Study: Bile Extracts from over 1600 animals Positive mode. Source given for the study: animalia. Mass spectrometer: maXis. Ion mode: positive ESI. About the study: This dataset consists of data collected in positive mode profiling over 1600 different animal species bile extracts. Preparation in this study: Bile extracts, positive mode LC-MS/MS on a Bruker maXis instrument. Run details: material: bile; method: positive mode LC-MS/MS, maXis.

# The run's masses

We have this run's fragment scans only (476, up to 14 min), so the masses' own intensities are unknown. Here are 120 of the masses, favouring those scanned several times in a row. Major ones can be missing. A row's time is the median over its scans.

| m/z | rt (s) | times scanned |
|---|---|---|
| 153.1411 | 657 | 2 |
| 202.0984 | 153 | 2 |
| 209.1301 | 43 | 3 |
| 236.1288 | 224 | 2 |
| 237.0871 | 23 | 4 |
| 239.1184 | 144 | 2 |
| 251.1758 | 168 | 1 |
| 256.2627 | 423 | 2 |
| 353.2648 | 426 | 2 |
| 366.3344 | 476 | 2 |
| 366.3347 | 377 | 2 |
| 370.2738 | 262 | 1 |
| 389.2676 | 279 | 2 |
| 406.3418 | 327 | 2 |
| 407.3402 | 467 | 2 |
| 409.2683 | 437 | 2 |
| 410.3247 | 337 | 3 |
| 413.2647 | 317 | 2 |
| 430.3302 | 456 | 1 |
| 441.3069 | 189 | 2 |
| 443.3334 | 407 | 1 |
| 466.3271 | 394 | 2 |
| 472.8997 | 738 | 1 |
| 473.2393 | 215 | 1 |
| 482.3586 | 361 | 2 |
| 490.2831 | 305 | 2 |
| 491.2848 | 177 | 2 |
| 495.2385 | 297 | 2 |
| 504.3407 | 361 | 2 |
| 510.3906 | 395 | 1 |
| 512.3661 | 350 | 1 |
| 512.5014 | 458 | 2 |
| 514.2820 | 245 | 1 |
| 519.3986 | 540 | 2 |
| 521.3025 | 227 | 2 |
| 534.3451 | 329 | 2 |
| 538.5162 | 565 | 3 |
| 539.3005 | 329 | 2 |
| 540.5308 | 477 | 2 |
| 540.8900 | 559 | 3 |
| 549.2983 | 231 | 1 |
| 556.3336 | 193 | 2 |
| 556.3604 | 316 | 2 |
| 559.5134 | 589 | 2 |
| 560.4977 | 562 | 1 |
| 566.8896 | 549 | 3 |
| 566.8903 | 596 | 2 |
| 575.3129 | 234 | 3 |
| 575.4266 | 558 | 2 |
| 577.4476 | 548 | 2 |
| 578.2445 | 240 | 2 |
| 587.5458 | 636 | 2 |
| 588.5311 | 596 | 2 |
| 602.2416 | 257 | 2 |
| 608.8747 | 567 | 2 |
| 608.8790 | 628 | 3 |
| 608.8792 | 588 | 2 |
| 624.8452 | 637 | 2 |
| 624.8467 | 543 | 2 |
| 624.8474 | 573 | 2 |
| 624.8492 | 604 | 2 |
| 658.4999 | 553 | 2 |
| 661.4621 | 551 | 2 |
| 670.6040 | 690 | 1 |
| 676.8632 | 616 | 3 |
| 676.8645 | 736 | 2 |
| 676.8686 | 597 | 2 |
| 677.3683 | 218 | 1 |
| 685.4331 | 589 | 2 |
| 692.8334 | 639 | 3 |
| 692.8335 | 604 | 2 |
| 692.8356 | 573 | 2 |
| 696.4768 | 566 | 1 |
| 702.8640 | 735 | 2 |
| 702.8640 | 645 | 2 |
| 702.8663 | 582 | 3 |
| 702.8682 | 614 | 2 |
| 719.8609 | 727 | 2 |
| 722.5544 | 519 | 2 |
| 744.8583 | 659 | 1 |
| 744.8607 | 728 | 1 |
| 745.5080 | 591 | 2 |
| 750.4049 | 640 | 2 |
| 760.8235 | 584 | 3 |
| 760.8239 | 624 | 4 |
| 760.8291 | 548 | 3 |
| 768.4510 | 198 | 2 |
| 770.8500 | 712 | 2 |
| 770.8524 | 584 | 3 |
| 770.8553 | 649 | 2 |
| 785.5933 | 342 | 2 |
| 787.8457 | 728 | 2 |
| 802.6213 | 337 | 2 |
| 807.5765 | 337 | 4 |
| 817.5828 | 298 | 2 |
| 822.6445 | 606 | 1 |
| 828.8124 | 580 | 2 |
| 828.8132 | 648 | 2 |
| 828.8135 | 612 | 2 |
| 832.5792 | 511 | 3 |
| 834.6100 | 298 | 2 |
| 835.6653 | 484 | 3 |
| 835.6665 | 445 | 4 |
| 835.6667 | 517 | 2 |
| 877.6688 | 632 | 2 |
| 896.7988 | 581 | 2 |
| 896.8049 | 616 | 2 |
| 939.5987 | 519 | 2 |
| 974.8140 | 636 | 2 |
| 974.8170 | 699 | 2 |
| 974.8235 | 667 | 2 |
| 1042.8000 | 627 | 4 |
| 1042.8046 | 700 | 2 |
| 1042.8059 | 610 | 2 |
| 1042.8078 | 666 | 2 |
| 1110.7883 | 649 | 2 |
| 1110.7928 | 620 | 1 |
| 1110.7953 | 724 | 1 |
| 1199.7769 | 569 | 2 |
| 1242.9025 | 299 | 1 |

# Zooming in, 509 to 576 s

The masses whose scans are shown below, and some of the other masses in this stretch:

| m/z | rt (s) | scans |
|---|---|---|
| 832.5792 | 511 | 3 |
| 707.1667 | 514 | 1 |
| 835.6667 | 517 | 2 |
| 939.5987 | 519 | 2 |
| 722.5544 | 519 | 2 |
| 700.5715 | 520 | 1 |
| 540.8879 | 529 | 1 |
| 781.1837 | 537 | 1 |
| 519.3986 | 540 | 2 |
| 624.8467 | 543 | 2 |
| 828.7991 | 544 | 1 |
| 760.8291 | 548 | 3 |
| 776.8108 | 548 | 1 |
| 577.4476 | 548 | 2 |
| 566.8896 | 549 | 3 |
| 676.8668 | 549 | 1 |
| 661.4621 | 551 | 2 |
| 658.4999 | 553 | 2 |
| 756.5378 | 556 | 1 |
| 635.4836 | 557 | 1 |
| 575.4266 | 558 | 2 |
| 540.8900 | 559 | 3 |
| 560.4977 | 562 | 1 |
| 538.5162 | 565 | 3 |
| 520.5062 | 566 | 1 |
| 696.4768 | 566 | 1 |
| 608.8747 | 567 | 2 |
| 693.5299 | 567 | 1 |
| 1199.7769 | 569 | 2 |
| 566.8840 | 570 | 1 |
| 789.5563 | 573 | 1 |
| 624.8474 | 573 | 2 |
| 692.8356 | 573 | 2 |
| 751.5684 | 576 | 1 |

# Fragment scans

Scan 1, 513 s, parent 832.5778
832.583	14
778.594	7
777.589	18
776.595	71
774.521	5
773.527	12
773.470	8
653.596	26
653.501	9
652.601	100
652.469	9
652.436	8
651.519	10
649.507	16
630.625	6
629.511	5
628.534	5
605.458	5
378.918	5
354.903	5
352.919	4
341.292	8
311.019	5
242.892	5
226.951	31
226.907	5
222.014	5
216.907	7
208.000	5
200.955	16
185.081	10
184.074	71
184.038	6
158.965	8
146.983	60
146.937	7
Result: Likely the lipid PC 40:7 (C48H82NO8P, [M+H]+). This scan alone may not settle the call. Confidence 0.74.
Peak formulas, by exact mass:
- 146.983 C4H4O4P+
- 184.038 C4H11NO5P+
- 184.074 C5H15NO4P+
- 185.081 C9H13O4+
- 208.000 C5H7NO6P+
- 628.534 C40H70NO4+
- 629.511 C40H70O3P+
- 652.436 C36H63NO7P+
- 652.469 C37H67NO6P+
- 776.595 C46H83NO6P+ (loss of C2O2)
- 777.589 C46H82O7P+ (loss of C2HNO)
- 832.583 C48H83NO8P+ (precursor)

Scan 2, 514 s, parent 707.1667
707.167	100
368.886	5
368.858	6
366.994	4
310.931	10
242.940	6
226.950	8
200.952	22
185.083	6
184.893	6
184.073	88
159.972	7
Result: Likely siloxane background ion. This scan alone may not settle the call. Confidence 0.93.

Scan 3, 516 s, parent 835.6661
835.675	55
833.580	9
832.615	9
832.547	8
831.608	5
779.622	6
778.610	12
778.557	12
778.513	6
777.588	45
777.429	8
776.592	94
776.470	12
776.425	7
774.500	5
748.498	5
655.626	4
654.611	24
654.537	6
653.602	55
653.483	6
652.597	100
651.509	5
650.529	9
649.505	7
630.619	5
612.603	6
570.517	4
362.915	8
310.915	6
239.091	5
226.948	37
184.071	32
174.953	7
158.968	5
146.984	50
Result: Likely the lipid SM 42:2;O2 (C47H93N2O6P, [M+Na]+). Confidence 0.76.
Peak formulas, by exact mass:
- 649.505 C36H71N2NaO4P+
- 653.483 C36H71NaO6P+
- 776.592 C44H84NNaO6P+ (loss of C3H9N)
- 777.588 C43H83N2NaO6P+ (loss of C4H10)
- 778.610 C44H86NNaO6P+ (loss of C3H7N)
- 835.675 C47H93N2NaO6P+ (precursor)

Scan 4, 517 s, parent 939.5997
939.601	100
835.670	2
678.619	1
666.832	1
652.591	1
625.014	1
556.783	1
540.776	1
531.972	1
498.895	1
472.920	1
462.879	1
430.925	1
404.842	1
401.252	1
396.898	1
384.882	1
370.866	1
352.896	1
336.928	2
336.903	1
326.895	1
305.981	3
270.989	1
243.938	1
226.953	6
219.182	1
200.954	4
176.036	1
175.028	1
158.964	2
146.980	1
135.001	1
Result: Best ion formula, uncertain: C51H88O13P+. This scan alone may not settle the call.

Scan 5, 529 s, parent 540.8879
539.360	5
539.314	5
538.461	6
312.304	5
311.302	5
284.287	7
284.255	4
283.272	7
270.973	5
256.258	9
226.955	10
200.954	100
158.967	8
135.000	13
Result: Likely inorganic or metal-containing ion. Confidence 0.80.

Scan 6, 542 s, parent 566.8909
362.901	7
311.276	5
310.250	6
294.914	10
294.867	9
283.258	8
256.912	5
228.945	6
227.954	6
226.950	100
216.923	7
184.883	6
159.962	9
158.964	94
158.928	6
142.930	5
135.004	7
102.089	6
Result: Likely salt cluster ion. Confidence 0.86.

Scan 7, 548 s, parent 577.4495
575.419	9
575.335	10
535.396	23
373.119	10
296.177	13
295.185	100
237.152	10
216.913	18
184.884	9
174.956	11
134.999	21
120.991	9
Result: Best ion formula, uncertain: C35H61O6+. This scan alone may not settle the call.

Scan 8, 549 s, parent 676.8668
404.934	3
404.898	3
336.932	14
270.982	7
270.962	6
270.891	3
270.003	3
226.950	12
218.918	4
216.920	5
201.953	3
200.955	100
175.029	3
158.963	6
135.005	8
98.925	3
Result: Likely inorganic or metal-containing ion. Confidence 0.80.

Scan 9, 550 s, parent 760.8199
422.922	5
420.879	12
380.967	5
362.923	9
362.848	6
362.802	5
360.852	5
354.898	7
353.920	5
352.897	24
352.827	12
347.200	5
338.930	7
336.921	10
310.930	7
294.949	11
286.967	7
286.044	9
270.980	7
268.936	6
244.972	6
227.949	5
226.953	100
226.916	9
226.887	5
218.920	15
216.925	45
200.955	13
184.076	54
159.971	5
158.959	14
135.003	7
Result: Reads as salt cluster ion (C10H10O20ClNa12+). Confidence 0.53.

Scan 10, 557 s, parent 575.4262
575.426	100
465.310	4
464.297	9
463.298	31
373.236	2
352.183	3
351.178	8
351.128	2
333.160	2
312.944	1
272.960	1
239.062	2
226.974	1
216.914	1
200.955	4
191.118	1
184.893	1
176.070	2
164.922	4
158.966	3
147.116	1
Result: Best ion formula, uncertain: C33H60NaO6+. This scan alone may not settle the call.

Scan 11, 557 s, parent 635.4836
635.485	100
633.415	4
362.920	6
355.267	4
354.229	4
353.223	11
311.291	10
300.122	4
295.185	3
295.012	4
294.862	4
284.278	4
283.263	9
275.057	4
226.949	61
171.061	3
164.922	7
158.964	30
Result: Best ion formula, uncertain: C36H68NaO7+. This scan alone may not settle the call. Some main peaks are unassigned, so the spectrum may be mixed.

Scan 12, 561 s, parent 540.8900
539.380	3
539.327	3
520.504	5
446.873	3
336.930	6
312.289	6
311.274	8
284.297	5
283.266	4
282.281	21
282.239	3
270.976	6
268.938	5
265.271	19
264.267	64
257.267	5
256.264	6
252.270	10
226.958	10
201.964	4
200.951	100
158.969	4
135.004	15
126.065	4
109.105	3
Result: Likely inorganic or metal-containing ion. This scan alone may not settle the call. Confidence 0.70.

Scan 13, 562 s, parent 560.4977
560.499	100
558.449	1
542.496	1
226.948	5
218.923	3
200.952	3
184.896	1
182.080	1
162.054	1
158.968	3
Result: Likely inorganic or metal-containing ion. This scan alone may not settle the call. Confidence 0.71.

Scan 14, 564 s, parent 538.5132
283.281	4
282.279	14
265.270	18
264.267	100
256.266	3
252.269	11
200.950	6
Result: Likely the lipid Cer 34:1;O2 (C34H67NO3, [M+H]+). This scan alone may not settle the call. Confidence 0.71.
Peak formulas, by exact mass:
- 252.269 C17H34N+
- 264.267 C18H34N+
- 282.279 C18H36NO+

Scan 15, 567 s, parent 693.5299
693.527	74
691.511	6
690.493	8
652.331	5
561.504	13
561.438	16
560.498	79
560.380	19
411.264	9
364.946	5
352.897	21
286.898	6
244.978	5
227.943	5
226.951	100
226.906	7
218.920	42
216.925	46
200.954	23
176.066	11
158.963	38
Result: Likely inorganic or metal-containing ion. This scan alone may not settle the call. Confidence 0.66.

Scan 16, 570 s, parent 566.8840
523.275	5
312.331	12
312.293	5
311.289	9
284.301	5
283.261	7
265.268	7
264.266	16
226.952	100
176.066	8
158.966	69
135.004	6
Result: Likely salt cluster ion. This scan alone may not settle the call. Confidence 0.70.

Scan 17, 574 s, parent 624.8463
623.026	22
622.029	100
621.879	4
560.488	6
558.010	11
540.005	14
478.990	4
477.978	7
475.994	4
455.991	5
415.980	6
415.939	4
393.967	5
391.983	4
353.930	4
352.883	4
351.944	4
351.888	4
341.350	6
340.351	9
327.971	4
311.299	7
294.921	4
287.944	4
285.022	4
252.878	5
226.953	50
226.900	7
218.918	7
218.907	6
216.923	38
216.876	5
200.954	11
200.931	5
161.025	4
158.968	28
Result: Likely inorganic or metal-containing ion. This scan alone may not settle the call. Confidence 0.74.

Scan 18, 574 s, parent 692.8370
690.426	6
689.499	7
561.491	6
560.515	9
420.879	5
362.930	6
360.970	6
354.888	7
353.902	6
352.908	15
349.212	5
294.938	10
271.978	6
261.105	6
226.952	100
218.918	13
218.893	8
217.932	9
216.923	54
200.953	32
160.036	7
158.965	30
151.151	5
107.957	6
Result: Likely inorganic or metal-containing ion. Confidence 0.80.

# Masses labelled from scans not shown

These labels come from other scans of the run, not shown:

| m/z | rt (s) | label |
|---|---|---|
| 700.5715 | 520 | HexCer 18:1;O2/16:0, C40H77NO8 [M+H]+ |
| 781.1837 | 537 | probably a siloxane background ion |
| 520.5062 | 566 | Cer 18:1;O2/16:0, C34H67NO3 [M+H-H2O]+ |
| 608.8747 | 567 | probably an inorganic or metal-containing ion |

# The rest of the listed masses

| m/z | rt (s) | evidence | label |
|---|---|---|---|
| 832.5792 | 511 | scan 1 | likely PC 40:7, C48H82NO8P [M+H]+ |
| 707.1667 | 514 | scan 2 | probably a siloxane background ion |
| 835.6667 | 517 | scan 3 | likely SM 42:2;O2, C47H93N2O6P [M+Na]+ |
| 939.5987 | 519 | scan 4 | tentatively C51H88O13P+ |
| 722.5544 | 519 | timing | probably [M+Na]+ of the molecule that gives 700.5715 (HexCer 18:1;O2/16:0) |
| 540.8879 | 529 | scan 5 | probably an inorganic or metal-containing ion |
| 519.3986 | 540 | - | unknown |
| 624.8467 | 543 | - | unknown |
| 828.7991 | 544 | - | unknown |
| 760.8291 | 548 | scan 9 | probably a salt cluster ion |
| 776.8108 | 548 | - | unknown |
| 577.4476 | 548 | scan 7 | tentatively C35H61O6+ |
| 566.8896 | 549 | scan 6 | probably a salt cluster ion |
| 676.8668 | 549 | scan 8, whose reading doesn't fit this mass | unknown |
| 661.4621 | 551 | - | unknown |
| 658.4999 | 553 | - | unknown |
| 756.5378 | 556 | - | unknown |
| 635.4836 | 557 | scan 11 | tentatively C36H68NaO7+ (the spectrum may be mixed) |
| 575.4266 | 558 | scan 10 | tentatively C33H60NaO6+ |
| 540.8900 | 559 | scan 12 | probably an inorganic or metal-containing ion |
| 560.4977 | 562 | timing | probably [M+Na]+ of the molecule that gives 538.5162 (likely Cer 34:1;O2) |
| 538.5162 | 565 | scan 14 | likely Cer 34:1;O2, C34H67NO3 [M+H]+ |
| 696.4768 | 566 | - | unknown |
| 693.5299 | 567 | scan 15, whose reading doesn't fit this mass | unknown |
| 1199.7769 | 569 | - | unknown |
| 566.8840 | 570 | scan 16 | probably a salt cluster ion |
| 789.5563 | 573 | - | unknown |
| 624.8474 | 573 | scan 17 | probably an inorganic or metal-containing ion |
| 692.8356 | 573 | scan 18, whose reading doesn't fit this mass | unknown |
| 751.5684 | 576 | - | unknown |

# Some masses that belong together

- At 520 s, 2 masses probably come from one molecule, HexCer 18:1;O2/16:0 (C40H77NO8): 700.5715 [M+H]+ and 722.5544 [M+Na]+.
- At 565 s, 2 masses probably come from one molecule, likely Cer 34:1;O2 (C34H67NO3): 538.5162 [M+H]+ and 560.4977 [M+Na]+.